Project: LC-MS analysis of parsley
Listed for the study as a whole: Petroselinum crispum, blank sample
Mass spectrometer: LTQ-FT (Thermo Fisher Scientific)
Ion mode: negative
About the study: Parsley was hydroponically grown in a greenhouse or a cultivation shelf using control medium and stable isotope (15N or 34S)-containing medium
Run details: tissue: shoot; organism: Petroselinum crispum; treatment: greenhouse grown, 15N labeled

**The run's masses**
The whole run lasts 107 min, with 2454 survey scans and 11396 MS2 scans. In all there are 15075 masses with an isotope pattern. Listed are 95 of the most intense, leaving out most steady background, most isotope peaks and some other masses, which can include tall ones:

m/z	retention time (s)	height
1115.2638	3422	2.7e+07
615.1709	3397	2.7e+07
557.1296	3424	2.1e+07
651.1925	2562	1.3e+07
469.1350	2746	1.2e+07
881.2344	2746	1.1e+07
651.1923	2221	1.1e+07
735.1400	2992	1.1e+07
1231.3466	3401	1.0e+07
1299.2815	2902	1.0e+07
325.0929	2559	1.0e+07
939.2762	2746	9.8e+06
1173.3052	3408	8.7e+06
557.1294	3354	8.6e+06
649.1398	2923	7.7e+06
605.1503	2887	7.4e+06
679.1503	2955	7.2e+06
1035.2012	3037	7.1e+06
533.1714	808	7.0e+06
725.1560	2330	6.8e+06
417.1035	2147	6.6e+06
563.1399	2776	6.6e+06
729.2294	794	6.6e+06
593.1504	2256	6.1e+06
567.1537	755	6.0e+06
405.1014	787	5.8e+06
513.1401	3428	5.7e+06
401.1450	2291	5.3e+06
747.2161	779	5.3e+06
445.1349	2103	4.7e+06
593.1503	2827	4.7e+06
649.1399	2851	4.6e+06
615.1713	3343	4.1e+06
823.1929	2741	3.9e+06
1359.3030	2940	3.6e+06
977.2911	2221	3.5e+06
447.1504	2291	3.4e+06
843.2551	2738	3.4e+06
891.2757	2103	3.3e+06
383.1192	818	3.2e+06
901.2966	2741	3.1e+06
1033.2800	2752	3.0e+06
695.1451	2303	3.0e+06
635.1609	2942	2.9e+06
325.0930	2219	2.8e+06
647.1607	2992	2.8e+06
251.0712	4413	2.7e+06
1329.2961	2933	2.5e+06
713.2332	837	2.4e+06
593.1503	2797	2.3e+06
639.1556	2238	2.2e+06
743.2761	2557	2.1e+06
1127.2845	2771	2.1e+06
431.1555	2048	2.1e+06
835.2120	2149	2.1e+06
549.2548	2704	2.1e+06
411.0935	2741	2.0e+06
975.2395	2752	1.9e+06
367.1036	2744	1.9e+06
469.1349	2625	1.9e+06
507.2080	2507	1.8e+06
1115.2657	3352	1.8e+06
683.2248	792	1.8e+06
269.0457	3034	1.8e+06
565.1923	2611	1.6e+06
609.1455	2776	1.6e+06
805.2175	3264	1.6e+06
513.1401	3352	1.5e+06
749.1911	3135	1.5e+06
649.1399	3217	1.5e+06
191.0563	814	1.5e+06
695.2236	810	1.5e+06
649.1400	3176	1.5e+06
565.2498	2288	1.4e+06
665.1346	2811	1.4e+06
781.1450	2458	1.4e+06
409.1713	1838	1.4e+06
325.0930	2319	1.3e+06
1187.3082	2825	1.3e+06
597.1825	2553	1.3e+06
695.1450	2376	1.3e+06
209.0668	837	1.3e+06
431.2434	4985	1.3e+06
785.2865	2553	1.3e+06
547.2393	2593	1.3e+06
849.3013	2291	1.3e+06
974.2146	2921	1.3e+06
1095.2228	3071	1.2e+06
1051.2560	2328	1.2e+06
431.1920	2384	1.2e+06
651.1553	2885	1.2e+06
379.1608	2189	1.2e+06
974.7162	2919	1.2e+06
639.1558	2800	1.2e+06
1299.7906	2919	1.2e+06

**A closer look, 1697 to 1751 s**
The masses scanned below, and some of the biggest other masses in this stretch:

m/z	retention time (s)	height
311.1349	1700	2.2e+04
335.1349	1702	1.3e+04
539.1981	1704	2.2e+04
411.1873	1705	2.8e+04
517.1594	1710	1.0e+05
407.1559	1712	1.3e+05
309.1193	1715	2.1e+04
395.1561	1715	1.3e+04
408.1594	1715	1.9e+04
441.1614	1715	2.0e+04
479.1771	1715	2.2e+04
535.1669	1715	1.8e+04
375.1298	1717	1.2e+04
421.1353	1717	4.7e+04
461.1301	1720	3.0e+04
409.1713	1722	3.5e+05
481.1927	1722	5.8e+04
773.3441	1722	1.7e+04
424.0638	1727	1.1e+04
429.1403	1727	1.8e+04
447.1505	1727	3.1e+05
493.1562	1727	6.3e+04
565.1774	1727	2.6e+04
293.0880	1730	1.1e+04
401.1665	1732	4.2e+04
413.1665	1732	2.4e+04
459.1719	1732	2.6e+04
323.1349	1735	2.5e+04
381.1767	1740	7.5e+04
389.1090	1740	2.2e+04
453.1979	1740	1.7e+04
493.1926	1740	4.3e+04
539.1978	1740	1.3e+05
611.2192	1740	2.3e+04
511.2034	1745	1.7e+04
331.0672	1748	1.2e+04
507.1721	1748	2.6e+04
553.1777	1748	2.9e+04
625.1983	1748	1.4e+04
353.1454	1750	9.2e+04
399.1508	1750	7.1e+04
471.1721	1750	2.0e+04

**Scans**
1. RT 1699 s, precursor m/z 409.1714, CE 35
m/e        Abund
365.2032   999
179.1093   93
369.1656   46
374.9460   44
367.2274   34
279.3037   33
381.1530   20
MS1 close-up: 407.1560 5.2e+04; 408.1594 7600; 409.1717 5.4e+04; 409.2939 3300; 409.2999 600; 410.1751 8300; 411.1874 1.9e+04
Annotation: Ion formula probably C17H29O11-. This scan alone may not settle the call. Some main peaks are unassigned, so the spectrum may be mixed.

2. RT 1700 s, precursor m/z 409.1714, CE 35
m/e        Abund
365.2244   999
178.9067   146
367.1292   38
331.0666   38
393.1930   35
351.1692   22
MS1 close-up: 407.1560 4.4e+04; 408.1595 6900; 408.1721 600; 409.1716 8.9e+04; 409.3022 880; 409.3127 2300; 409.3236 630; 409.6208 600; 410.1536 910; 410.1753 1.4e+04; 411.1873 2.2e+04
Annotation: Ion formula probably C17H29O11-. This scan alone may not settle the call. Some main peaks are unassigned, so the spectrum may be mixed.

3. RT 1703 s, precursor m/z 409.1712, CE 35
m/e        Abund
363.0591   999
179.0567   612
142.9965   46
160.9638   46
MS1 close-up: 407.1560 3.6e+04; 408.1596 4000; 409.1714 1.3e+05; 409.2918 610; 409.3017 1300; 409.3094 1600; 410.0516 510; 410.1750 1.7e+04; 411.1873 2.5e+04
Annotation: Ion formula probably C17H29O11-. Some main peaks are unassigned, so the spectrum may be mixed.

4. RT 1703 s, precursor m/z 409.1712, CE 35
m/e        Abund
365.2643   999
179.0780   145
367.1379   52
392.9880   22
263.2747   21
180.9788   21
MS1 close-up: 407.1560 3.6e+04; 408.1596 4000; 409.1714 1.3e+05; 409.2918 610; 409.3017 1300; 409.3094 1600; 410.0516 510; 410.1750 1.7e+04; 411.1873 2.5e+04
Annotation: Ion formula probably C17H29O11-. This scan alone may not settle the call. Some main peaks are unassigned, so the spectrum may be mixed.

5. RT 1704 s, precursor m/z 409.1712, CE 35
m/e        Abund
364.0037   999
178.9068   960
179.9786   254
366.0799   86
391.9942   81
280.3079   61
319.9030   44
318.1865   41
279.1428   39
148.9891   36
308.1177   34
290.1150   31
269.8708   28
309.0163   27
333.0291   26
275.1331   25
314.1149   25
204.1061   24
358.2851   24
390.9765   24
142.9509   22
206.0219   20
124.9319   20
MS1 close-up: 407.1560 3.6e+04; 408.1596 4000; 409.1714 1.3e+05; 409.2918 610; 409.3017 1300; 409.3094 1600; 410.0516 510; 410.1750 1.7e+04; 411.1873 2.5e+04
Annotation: Ion formula probably C17H29O11-. This scan alone may not settle the call. Some main peaks are unassigned, so the spectrum may be mixed.

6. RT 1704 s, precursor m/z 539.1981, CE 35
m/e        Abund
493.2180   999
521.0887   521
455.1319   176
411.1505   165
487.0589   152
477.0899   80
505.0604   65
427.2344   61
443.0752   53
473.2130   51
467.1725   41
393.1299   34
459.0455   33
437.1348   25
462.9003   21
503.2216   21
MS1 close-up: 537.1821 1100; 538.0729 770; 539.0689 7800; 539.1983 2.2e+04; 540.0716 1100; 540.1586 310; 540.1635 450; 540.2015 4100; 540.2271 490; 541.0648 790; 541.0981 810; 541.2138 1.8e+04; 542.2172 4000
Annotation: Ion formula probably C22H35O15-. This scan alone may not settle the call. Some main peaks are unassigned, so the spectrum may be mixed.

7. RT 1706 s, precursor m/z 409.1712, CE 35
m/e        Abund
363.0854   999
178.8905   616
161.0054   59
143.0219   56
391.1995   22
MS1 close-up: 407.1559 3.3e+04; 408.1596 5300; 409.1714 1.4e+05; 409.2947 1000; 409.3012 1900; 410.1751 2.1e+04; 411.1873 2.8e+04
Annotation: Ion formula probably C17H29O11-. This scan alone may not settle the call. Some main peaks are unassigned, so the spectrum may be mixed.

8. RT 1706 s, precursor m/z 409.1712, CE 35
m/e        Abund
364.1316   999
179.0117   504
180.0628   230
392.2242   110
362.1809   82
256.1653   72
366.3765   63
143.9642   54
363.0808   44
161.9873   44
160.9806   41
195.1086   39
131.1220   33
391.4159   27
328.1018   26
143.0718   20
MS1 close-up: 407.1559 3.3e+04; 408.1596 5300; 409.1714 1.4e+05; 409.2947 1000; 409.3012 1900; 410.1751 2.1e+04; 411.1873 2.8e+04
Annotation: Ion formula probably C17H29O11-. This scan alone may not settle the call. Some main peaks are unassigned, so the spectrum may be mixed.

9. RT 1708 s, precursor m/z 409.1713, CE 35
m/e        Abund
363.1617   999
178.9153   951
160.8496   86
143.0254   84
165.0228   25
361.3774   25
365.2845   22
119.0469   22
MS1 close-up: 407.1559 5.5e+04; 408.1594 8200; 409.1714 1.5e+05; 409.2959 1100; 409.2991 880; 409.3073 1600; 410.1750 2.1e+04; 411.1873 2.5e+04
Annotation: Ion formula probably C17H29O11-. This scan alone may not settle the call.

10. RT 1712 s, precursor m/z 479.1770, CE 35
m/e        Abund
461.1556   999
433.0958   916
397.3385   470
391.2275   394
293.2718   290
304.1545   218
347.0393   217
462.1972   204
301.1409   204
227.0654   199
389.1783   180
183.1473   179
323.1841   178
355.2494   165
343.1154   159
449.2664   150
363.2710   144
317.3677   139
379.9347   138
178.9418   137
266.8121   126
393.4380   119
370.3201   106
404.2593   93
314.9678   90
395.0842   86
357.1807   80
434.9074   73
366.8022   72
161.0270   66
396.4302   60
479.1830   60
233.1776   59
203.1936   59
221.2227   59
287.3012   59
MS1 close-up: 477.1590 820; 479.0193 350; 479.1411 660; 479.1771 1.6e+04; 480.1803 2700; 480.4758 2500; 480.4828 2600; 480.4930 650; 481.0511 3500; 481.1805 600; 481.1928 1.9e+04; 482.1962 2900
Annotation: Ion formula probably C20H31O13-. Another ion of the same compound would help confirm this. Some main peaks are unassigned, so the spectrum may be mixed.

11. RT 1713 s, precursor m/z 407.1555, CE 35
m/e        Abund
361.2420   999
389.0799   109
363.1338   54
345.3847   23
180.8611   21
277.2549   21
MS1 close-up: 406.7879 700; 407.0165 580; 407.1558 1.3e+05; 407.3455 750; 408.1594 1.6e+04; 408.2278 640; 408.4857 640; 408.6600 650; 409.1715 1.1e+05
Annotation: Ion formula probably C17H27O11-. This scan alone may not settle the call. Some main peaks are unassigned, so the spectrum may be mixed.

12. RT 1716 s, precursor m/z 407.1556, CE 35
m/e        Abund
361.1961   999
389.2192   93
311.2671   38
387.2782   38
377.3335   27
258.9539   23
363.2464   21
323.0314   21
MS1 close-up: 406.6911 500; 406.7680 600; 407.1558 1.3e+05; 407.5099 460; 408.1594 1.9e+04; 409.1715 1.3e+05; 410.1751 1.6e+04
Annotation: Composition C17H27O11-; not identified further. This scan alone may not settle the call. Some main peaks are unassigned, so the spectrum may be mixed.

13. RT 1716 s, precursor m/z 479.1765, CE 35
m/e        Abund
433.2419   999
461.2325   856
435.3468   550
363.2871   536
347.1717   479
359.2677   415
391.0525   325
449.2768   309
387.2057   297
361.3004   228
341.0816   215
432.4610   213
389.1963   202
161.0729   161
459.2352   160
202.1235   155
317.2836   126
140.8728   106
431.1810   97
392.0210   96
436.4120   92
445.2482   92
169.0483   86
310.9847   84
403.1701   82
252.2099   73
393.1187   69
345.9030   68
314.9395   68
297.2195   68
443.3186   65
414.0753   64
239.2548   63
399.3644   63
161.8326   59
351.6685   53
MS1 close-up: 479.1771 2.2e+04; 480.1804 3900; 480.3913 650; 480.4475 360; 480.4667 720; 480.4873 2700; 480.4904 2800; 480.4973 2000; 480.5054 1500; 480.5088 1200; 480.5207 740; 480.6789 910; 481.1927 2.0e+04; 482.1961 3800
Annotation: Ion formula probably C20H31O13-. Some main peaks are unassigned, so the spectrum may be mixed.

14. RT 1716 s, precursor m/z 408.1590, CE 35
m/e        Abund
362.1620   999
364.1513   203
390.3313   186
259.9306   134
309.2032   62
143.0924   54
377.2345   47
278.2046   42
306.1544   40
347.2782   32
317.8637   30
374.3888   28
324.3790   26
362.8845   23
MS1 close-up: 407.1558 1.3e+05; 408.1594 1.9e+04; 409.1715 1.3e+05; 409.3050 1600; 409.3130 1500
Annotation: Ion formula probably C17H27O11-. The selected precursor is its M+1 isotope peak.

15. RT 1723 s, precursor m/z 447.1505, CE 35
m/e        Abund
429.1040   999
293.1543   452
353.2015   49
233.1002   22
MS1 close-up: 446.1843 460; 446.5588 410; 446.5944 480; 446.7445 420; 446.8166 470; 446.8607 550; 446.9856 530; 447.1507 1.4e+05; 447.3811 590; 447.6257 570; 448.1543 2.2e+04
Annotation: Ion formula probably C19H27O12-. Another ion of the same compound would help confirm this. Some main peaks are unassigned, so the spectrum may be mixed.

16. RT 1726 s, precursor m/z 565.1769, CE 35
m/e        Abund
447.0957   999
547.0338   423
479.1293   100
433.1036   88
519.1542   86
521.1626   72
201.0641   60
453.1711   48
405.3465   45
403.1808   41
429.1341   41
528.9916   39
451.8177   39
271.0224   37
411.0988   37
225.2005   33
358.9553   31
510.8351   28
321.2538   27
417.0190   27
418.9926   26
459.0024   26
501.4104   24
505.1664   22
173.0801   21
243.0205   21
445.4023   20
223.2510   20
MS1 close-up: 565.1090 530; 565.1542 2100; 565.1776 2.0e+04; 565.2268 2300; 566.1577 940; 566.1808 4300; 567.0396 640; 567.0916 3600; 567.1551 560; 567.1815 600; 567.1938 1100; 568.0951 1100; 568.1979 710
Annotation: Ion formula probably C23H33O16-. This scan alone may not settle the call.

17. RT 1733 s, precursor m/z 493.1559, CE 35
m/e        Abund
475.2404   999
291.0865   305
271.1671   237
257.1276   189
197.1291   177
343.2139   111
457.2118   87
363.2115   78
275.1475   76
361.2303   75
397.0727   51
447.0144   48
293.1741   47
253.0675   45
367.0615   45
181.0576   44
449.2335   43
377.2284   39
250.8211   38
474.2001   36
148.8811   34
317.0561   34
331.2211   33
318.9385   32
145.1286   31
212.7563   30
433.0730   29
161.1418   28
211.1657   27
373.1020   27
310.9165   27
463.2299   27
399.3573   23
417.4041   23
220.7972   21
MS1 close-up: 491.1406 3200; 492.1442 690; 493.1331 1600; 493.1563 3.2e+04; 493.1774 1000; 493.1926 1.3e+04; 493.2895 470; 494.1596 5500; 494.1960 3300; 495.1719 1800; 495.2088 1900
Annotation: Ion formula probably C20H29O14-. This scan alone may not settle the call. Some main peaks are unassigned, so the spectrum may be mixed.

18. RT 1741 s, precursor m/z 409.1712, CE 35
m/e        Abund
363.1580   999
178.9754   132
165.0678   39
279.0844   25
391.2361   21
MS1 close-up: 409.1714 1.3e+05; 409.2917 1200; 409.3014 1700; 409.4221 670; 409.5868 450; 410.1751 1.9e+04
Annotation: Ion formula probably C17H29O11-. This scan alone may not settle the call. Some main peaks are unassigned, so the spectrum may be mixed.

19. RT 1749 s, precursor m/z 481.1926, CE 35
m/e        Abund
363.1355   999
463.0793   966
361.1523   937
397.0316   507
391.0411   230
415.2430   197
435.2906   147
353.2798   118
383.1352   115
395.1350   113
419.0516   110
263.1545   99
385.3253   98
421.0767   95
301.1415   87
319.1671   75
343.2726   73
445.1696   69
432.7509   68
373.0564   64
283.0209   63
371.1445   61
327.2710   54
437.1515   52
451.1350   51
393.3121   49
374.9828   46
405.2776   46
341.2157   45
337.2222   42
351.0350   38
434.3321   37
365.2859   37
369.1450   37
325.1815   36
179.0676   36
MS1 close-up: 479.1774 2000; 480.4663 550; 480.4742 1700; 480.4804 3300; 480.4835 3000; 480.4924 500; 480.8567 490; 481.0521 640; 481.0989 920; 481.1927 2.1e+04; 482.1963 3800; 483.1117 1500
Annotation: Ion formula probably C20H33O13-. Some main peaks are unassigned, so the spectrum may be mixed.

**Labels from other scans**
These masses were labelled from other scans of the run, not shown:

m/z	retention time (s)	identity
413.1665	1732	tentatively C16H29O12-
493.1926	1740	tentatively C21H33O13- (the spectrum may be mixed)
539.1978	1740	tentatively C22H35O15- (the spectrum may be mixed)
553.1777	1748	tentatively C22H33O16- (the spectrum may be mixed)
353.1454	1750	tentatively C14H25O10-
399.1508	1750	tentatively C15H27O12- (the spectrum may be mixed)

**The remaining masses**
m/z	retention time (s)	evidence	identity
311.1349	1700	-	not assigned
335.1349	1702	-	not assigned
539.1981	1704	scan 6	tentatively C22H35O15- (the spectrum may be mixed)
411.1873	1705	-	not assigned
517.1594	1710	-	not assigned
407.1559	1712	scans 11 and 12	tentatively C17H27O11- (the spectrum may be mixed)
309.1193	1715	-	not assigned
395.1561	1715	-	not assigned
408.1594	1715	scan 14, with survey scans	probably an isotope peak of 407.1559
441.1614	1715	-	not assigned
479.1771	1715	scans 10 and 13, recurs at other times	tentatively C20H31O13- (the spectrum may be mixed) (perhaps background, or a peak's tail)
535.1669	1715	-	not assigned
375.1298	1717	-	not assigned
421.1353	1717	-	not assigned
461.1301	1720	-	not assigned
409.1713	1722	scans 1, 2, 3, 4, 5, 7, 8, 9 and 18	tentatively C17H29O11- (the spectrum may be mixed)
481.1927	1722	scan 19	tentatively C20H33O13- (the spectrum may be mixed)
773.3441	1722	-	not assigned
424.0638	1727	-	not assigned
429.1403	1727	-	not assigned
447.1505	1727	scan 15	tentatively C19H27O12- (the spectrum may be mixed)
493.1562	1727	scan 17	tentatively C20H29O14- (the spectrum may be mixed)
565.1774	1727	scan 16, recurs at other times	tentatively C23H33O16- (perhaps background, or a peak's tail)
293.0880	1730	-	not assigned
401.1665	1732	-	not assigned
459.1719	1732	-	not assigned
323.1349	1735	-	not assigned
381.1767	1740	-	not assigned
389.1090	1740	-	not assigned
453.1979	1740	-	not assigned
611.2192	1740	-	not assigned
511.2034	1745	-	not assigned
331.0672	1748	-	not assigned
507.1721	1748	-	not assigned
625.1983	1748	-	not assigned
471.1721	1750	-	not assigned